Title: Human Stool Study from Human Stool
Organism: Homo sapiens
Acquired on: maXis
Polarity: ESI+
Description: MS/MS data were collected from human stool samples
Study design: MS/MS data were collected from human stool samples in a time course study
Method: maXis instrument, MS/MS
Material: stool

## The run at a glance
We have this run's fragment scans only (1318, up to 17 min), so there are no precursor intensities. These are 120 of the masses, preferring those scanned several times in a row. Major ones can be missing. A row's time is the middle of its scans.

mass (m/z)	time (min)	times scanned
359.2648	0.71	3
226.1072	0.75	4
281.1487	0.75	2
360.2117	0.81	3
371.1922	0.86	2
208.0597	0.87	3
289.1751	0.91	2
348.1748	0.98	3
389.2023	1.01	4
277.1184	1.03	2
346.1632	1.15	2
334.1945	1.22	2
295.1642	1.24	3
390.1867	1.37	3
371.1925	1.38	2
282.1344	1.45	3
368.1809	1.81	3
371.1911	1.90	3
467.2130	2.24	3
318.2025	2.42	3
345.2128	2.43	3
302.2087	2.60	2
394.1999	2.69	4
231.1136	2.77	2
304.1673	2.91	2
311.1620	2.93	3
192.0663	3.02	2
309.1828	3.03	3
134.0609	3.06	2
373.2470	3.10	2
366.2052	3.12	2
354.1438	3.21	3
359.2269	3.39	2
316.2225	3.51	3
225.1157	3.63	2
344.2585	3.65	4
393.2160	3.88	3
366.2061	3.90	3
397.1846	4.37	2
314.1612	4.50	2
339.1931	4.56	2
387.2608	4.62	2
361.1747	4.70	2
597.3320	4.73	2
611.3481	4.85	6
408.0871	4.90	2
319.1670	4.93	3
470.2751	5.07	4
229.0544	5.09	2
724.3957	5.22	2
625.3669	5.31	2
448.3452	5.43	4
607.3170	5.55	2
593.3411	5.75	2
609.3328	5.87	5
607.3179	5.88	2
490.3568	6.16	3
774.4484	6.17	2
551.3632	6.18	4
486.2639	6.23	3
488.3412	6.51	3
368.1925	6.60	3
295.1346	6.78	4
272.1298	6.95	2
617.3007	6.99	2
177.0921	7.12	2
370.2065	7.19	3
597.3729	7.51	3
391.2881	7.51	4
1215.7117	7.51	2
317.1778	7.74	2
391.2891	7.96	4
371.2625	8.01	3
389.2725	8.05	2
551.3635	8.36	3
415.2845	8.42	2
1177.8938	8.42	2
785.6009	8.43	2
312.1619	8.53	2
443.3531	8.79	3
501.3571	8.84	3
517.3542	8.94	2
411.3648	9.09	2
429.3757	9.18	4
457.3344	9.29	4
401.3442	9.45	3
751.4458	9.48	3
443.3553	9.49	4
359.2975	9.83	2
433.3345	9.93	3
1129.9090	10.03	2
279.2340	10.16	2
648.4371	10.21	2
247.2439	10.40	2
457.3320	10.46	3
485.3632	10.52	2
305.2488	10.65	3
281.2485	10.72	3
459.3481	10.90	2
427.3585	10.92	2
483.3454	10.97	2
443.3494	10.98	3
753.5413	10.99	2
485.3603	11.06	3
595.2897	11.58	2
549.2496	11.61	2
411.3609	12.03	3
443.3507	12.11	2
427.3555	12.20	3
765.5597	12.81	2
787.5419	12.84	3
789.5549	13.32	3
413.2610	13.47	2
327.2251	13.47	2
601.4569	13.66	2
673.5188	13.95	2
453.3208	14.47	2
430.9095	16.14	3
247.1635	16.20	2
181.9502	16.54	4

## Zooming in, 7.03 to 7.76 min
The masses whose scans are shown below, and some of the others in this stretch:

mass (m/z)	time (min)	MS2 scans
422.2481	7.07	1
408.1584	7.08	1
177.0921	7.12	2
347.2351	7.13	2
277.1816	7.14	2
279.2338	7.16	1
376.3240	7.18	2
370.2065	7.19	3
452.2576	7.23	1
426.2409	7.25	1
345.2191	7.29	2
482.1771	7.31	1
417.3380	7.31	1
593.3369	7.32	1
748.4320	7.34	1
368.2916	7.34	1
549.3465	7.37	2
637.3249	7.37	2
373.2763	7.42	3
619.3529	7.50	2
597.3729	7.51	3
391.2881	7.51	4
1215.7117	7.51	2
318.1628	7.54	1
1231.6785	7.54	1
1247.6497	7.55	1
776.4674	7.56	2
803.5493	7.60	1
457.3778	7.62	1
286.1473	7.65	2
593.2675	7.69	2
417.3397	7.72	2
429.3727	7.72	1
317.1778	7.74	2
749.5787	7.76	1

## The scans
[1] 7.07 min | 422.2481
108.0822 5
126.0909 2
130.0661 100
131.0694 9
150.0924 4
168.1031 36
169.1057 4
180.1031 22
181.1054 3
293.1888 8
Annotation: C25H32N3O3+; most likely C25H31N3O3 as [M+H]+. No structure assigned. (p = 0.90).
Peaks: 108.0822 C7H10N+; 130.0661 C9H8N+; 150.0924 C9H12NO+; 168.1031 C9H14NO2+; 180.1031 C10H14NO2+; 293.1888 C16H25N2O3+

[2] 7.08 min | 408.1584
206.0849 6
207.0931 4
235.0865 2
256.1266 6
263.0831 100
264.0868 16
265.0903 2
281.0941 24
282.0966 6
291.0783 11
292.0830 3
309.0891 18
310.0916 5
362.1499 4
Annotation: C22H22N3O5+; most likely C22H21N3O5 as [M+H]+. No structure assigned. (p = 0.92).
Peaks: 263.0831 C16H11N2O2+; 281.0941 C16H13N2O3+; 291.0783 C17H11N2O3+; 309.0891 C17H13N2O4+ (C5H9NO lost); 362.1499 C21H20N3O3+ (CH2O2 lost)
Ranked candidates for C22H21N3O5 [M+H]+: CC(C)C(NC(=O)c1cc2c([nH]c3ccccc32)c(-c2ccc(CO)o2)n1)C(=O)O (in silico) (0.23); something else (0.77)

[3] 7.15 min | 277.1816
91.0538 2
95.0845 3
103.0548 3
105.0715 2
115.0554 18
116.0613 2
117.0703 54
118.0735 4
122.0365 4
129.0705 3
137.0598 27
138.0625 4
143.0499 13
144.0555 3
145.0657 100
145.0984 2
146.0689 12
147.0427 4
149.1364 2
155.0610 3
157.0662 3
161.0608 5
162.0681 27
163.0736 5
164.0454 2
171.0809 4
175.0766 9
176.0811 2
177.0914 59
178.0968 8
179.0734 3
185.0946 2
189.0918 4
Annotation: Level 2: 6-Gingerol | C17H26O4 | [M+H-H2O]+ | CCCCCC(O)CC(=O)CCc1ccc(O)c(OC)c1.
Peaks: 91.0538 C7H7+ benzyl/tropylium; 103.0548 C8H7+; 115.0554 C9H7+; 117.0703 C9H9+; 129.0705 C10H9+; 137.0598 C8H9O2+; 143.0499 C10H7O+; 145.0657 C10H9O+; 161.0608 C10H9O2+; 162.0681 C10H10O2+•; 175.0766 C11H11O2+; 177.0914 C11H13O2+; 189.0918 C12H13O2+ (C5H12O lost)

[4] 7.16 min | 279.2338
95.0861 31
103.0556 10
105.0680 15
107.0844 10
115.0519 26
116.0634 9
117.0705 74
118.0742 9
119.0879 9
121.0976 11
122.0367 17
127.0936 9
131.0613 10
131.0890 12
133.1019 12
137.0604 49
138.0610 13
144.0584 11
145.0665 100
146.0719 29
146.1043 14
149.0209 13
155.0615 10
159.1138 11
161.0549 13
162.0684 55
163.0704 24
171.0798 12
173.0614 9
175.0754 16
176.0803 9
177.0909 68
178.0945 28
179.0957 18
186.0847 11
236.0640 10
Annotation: Ion formula probably C18H31O2+. Some main peaks are unassigned, so the spectrum may be mixed.

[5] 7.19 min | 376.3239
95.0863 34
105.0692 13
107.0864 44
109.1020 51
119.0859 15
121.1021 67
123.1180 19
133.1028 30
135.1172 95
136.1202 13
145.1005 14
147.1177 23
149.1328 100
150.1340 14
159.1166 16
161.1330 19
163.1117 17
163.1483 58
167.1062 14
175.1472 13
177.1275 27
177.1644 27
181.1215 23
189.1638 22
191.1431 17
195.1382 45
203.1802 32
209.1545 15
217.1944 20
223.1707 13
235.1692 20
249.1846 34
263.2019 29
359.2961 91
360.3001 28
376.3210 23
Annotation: Composition C24H42NO2+; not identified further. (p = 1.00).
Peaks: 95.0863 C7H11+; 107.0864 C8H11+; 109.1020 C8H13+; 119.0859 C9H11+; 121.1021 C9H13+; 123.1180 C9H15+; 133.1028 C10H13+; 135.1172 C10H15+; 147.1177 C11H15+; 149.1328 C11H17+; 159.1166 C12H15+; 161.1330 C12H17+; 163.1117 C11H15O+; 163.1483 C12H19+; 177.1275 C12H17O+; 177.1644 C13H21+; 189.1638 C14H21+; 191.1431 C13H19O+; 195.1382 C12H19O2+; 203.1802 C15H23+; 209.1545 C13H21O2+; 223.1707 C14H23O2+; 235.1692 C15H23O2+; 249.1846 C16H25O2+; 263.2019 C17H27O2+; 359.2961 C24H39O2+ (NH3 lost); 376.3210 precursor

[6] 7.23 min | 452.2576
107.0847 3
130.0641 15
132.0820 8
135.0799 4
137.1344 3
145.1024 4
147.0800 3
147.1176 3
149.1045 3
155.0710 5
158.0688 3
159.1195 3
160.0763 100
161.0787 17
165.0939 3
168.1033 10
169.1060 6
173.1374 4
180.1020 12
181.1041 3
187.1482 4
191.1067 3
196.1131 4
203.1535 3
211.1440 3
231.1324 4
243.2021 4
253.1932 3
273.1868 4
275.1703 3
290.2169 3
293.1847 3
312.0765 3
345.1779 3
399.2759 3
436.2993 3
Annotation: Ion formula probably C26H34N3O4+. (p = 0.81).
Peaks: 132.0820 C9H10N+; 145.1024 C11H13+; 155.0710 C8H11O3+; 160.0763 C10H10NO+; 168.1033 C9H14NO2+; 180.1020 C10H14NO2+

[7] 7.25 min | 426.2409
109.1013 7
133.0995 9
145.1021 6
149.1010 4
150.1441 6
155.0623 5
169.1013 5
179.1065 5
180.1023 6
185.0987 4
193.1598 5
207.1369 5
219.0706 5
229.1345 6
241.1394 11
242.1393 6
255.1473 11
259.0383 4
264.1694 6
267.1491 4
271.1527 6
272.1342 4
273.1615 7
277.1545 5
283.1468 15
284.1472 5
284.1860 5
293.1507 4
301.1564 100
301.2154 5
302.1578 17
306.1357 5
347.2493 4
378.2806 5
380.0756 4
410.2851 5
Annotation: Fragments with one fitting formula: 145.1021 C11H13+, 109.1013 C8H13+. No confident formula. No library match.

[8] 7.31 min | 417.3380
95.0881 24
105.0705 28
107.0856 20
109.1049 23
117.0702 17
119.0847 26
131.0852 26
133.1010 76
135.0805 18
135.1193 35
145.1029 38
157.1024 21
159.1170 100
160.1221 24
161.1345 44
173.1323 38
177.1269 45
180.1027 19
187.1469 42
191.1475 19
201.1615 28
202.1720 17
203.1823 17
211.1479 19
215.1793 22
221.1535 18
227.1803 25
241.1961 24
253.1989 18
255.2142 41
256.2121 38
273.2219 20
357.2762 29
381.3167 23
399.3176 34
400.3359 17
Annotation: Composition C27H45O3+; not identified further. This scan alone may not settle the call.

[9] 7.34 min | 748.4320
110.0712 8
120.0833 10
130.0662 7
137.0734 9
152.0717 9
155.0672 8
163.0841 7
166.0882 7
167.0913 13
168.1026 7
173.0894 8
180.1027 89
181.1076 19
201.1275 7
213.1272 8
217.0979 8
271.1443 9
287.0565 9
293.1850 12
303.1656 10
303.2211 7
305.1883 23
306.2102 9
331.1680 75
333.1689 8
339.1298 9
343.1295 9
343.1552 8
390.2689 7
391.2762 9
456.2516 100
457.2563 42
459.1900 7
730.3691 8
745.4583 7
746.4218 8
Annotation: Fragments with one fitting formula: 152.0717 C8H10NO2+, 130.0662 C9H8N+, 110.0712 C5H8N3+. No confident formula. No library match.

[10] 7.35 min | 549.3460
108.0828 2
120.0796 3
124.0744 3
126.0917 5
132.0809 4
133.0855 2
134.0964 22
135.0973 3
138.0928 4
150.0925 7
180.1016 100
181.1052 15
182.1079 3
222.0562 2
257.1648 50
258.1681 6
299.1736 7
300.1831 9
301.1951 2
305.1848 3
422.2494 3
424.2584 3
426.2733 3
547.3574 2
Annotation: Fragments with one fitting formula: 150.0925 C9H12NO+, 134.0964 C9H12N+. No confident formula. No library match.

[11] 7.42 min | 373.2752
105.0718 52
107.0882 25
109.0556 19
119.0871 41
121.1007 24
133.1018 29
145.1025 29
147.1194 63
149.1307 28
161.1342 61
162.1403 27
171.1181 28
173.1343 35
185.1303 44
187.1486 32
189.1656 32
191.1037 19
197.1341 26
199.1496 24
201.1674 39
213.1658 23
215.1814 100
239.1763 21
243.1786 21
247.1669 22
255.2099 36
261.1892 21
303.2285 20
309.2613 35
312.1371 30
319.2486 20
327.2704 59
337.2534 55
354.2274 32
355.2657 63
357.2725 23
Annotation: Composition C24H37O3+; not identified further. (p = 0.99).
Peaks: 119.0871 C9H11+; 121.1007 C9H13+; 133.1018 C10H13+; 145.1025 C11H13+; 161.1342 C12H17+; 171.1181 C13H15+; 173.1343 C13H17+; 187.1486 C14H19+; 189.1656 C14H21+; 197.1341 C15H17+; 199.1496 C15H19+; 213.1658 C16H21+; 215.1814 C16H23+; 327.2704 C23H35O+ (CH2O2 lost); 337.2534 C24H33O+ (2 H2O lost); 355.2657 C24H35O2+ (H2O lost)

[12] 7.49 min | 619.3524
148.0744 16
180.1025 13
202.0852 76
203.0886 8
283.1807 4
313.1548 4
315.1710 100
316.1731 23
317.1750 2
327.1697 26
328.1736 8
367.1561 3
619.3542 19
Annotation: Likely Stercobilinogen, CCC1C(=O)NC(Cc2[nH]c(Cc3[nH]c(CC4NC(=O)C(C)C4CC)c(C)c3CCC(=O)O)c(CCC(=O)O)c2C)C1C (C33H48N4O6, [M+Na]+). (p = 0.76).
Peaks: 148.0744 C7H11NNaO+; 180.1025 C10H14NO2+; 202.0852 C10H13NNaO2+; 619.3542 precursor
Ranked candidates for C33H48N4O6 [M+Na]+: Stercobilinogen, CCC1C(=O)NC(Cc2[nH]c(Cc3[nH]c(CC4NC(=O)C(C)C4CC)c(C)c3CCC(=O)O)c(CCC(=O)O)c2C)C1C (0.76); something else (0.24)

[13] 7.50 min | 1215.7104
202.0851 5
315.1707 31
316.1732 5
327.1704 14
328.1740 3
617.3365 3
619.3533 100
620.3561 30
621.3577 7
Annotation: Comes out with scan 12, and together they fit one molecule, C33H48N4O6, as [M+Na]+ there and [2M+Na]+ here. That would make the ion C66H96N8NaO12+.

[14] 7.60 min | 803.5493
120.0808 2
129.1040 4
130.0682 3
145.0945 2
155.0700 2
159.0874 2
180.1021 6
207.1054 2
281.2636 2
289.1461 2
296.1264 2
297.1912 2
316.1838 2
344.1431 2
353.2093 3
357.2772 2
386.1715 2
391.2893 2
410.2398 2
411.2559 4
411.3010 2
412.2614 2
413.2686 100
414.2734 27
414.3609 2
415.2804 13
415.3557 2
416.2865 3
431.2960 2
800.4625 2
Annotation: Composition C48H76NaO8+; not identified further. (p = 1.00). Class: Steroids and steroid derivatives.
Peaks: 411.2559 C26H35O4+

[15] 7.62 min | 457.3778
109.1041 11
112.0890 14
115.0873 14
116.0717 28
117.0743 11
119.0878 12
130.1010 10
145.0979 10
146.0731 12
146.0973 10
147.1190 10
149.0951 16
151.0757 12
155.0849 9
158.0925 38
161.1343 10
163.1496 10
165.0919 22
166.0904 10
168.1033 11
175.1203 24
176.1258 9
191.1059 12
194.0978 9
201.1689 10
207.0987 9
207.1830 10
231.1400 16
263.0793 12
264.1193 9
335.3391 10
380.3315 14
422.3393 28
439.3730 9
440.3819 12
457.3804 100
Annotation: Precursor loses H2O + NH3 to 422.3393. Fragments with one fitting formula: 163.1496 C12H19+, 158.0925 C6H12N3O2+, 146.0973 C10H12N+, 116.0717 C5H10NO2+, 115.0873 C5H11N2O+. No confident formula. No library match.

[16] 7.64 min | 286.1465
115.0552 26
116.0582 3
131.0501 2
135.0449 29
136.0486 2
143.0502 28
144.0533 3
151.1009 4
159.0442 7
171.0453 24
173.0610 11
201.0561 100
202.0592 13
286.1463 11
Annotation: [M+H]+ of Piperine (C17H19NO3); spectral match. O=C(C=CC=Cc1ccc2c(c1)OCO2)N1CCCCC1 A positional isomer or stereoisomer could give the same spectrum.
Peaks: 115.0552 C9H7+; 131.0501 C9H7O+; 135.0449 C8H7O2+; 143.0502 C10H7O+; 159.0442 C10H7O2+; 171.0453 C11H7O2+; 173.0610 C11H9O2+; 201.0561 C12H9O3+ (C5H11N lost); 286.1463 precursor

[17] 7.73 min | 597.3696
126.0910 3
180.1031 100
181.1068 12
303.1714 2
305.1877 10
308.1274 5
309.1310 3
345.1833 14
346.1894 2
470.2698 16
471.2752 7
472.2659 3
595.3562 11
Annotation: This mass peaks at the same time as that of scan 12, and together they fit one molecule, C33H48N4O6, as [M+Na]+ there and [M+H]+ here. Likely Stercobilinogen, CCC1C(=O)NC(Cc2[nH]c(Cc3[nH]c(CC4NC(=O)C(C)C4CC)c(C)c3CCC(=O)O)c(CCC(=O)O)c2C)C1C (C33H48N4O6, [M+H]+). (p = 0.72).
Peaks: 180.1031 C10H14NO2+; 305.1877 C17H25N2O3+; 345.1833 C19H25N2O4+
Ranked candidates for C33H48N4O6 [M+H]+: Stercobilinogen, CCC1C(=O)NC(Cc2[nH]c(Cc3[nH]c(CC4NC(=O)C(C)C4CC)c(C)c3CCC(=O)O)c(CCC(=O)O)c2C)C1C (0.72); something else (0.28)

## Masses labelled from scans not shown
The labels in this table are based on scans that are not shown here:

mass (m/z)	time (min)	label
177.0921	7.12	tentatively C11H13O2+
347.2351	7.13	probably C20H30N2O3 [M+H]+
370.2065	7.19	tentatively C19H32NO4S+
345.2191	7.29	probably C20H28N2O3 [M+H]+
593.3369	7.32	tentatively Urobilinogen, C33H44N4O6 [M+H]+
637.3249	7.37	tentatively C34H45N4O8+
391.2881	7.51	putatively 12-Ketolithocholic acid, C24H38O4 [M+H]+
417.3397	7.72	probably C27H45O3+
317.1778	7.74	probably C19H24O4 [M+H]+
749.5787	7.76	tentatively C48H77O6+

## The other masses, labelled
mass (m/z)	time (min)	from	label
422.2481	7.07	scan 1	probably C25H31N3O3 [M+H]+
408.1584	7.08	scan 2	probably C22H21N3O5 [M+H]+
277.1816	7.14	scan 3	putatively 6-Gingerol, C17H26O4 [M+H-H2O]+
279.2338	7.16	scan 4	tentatively C18H31O2+ (the spectrum may be mixed)
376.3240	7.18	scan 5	C24H42NO2+
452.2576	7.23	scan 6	tentatively C26H34N3O4+
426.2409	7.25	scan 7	unlabelled
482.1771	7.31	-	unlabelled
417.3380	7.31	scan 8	probably C27H45O3+
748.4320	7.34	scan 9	unlabelled
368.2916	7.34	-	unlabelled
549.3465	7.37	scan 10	unlabelled
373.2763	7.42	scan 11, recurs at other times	C24H37O3+ (perhaps background, or a peak's tail)
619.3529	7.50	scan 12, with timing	probably [M+Na]+ of the molecule that gives 597.3729 (likely Stercobilinogen)
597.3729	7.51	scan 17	likely Stercobilinogen, C33H48N4O6 [M+H]+
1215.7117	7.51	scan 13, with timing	probably [2M+Na]+ of the molecule that gives 597.3729 (likely Stercobilinogen)
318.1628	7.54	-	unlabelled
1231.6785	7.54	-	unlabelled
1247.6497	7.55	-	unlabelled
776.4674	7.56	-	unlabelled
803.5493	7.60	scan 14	C48H76NaO8+
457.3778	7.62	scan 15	unlabelled
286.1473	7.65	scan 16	putatively Piperine, C17H19NO3 [M+H]+
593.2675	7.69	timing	probably [2M+Na]+ of the molecule that gives 286.1473 (putatively Piperine)
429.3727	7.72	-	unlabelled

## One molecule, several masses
- At 7.51 min, 3 masses probably come from one molecule, likely Stercobilinogen (C33H48N4O6): 597.3729 [M+H]+, 619.3529 [M+Na]+ and 1215.7117 [2M+Na]+.
- At 7.65 min, 2 masses probably come from one molecule, putatively Piperine (C17H19NO3): 286.1473 [M+H]+ and 593.2675 [2M+Na]+.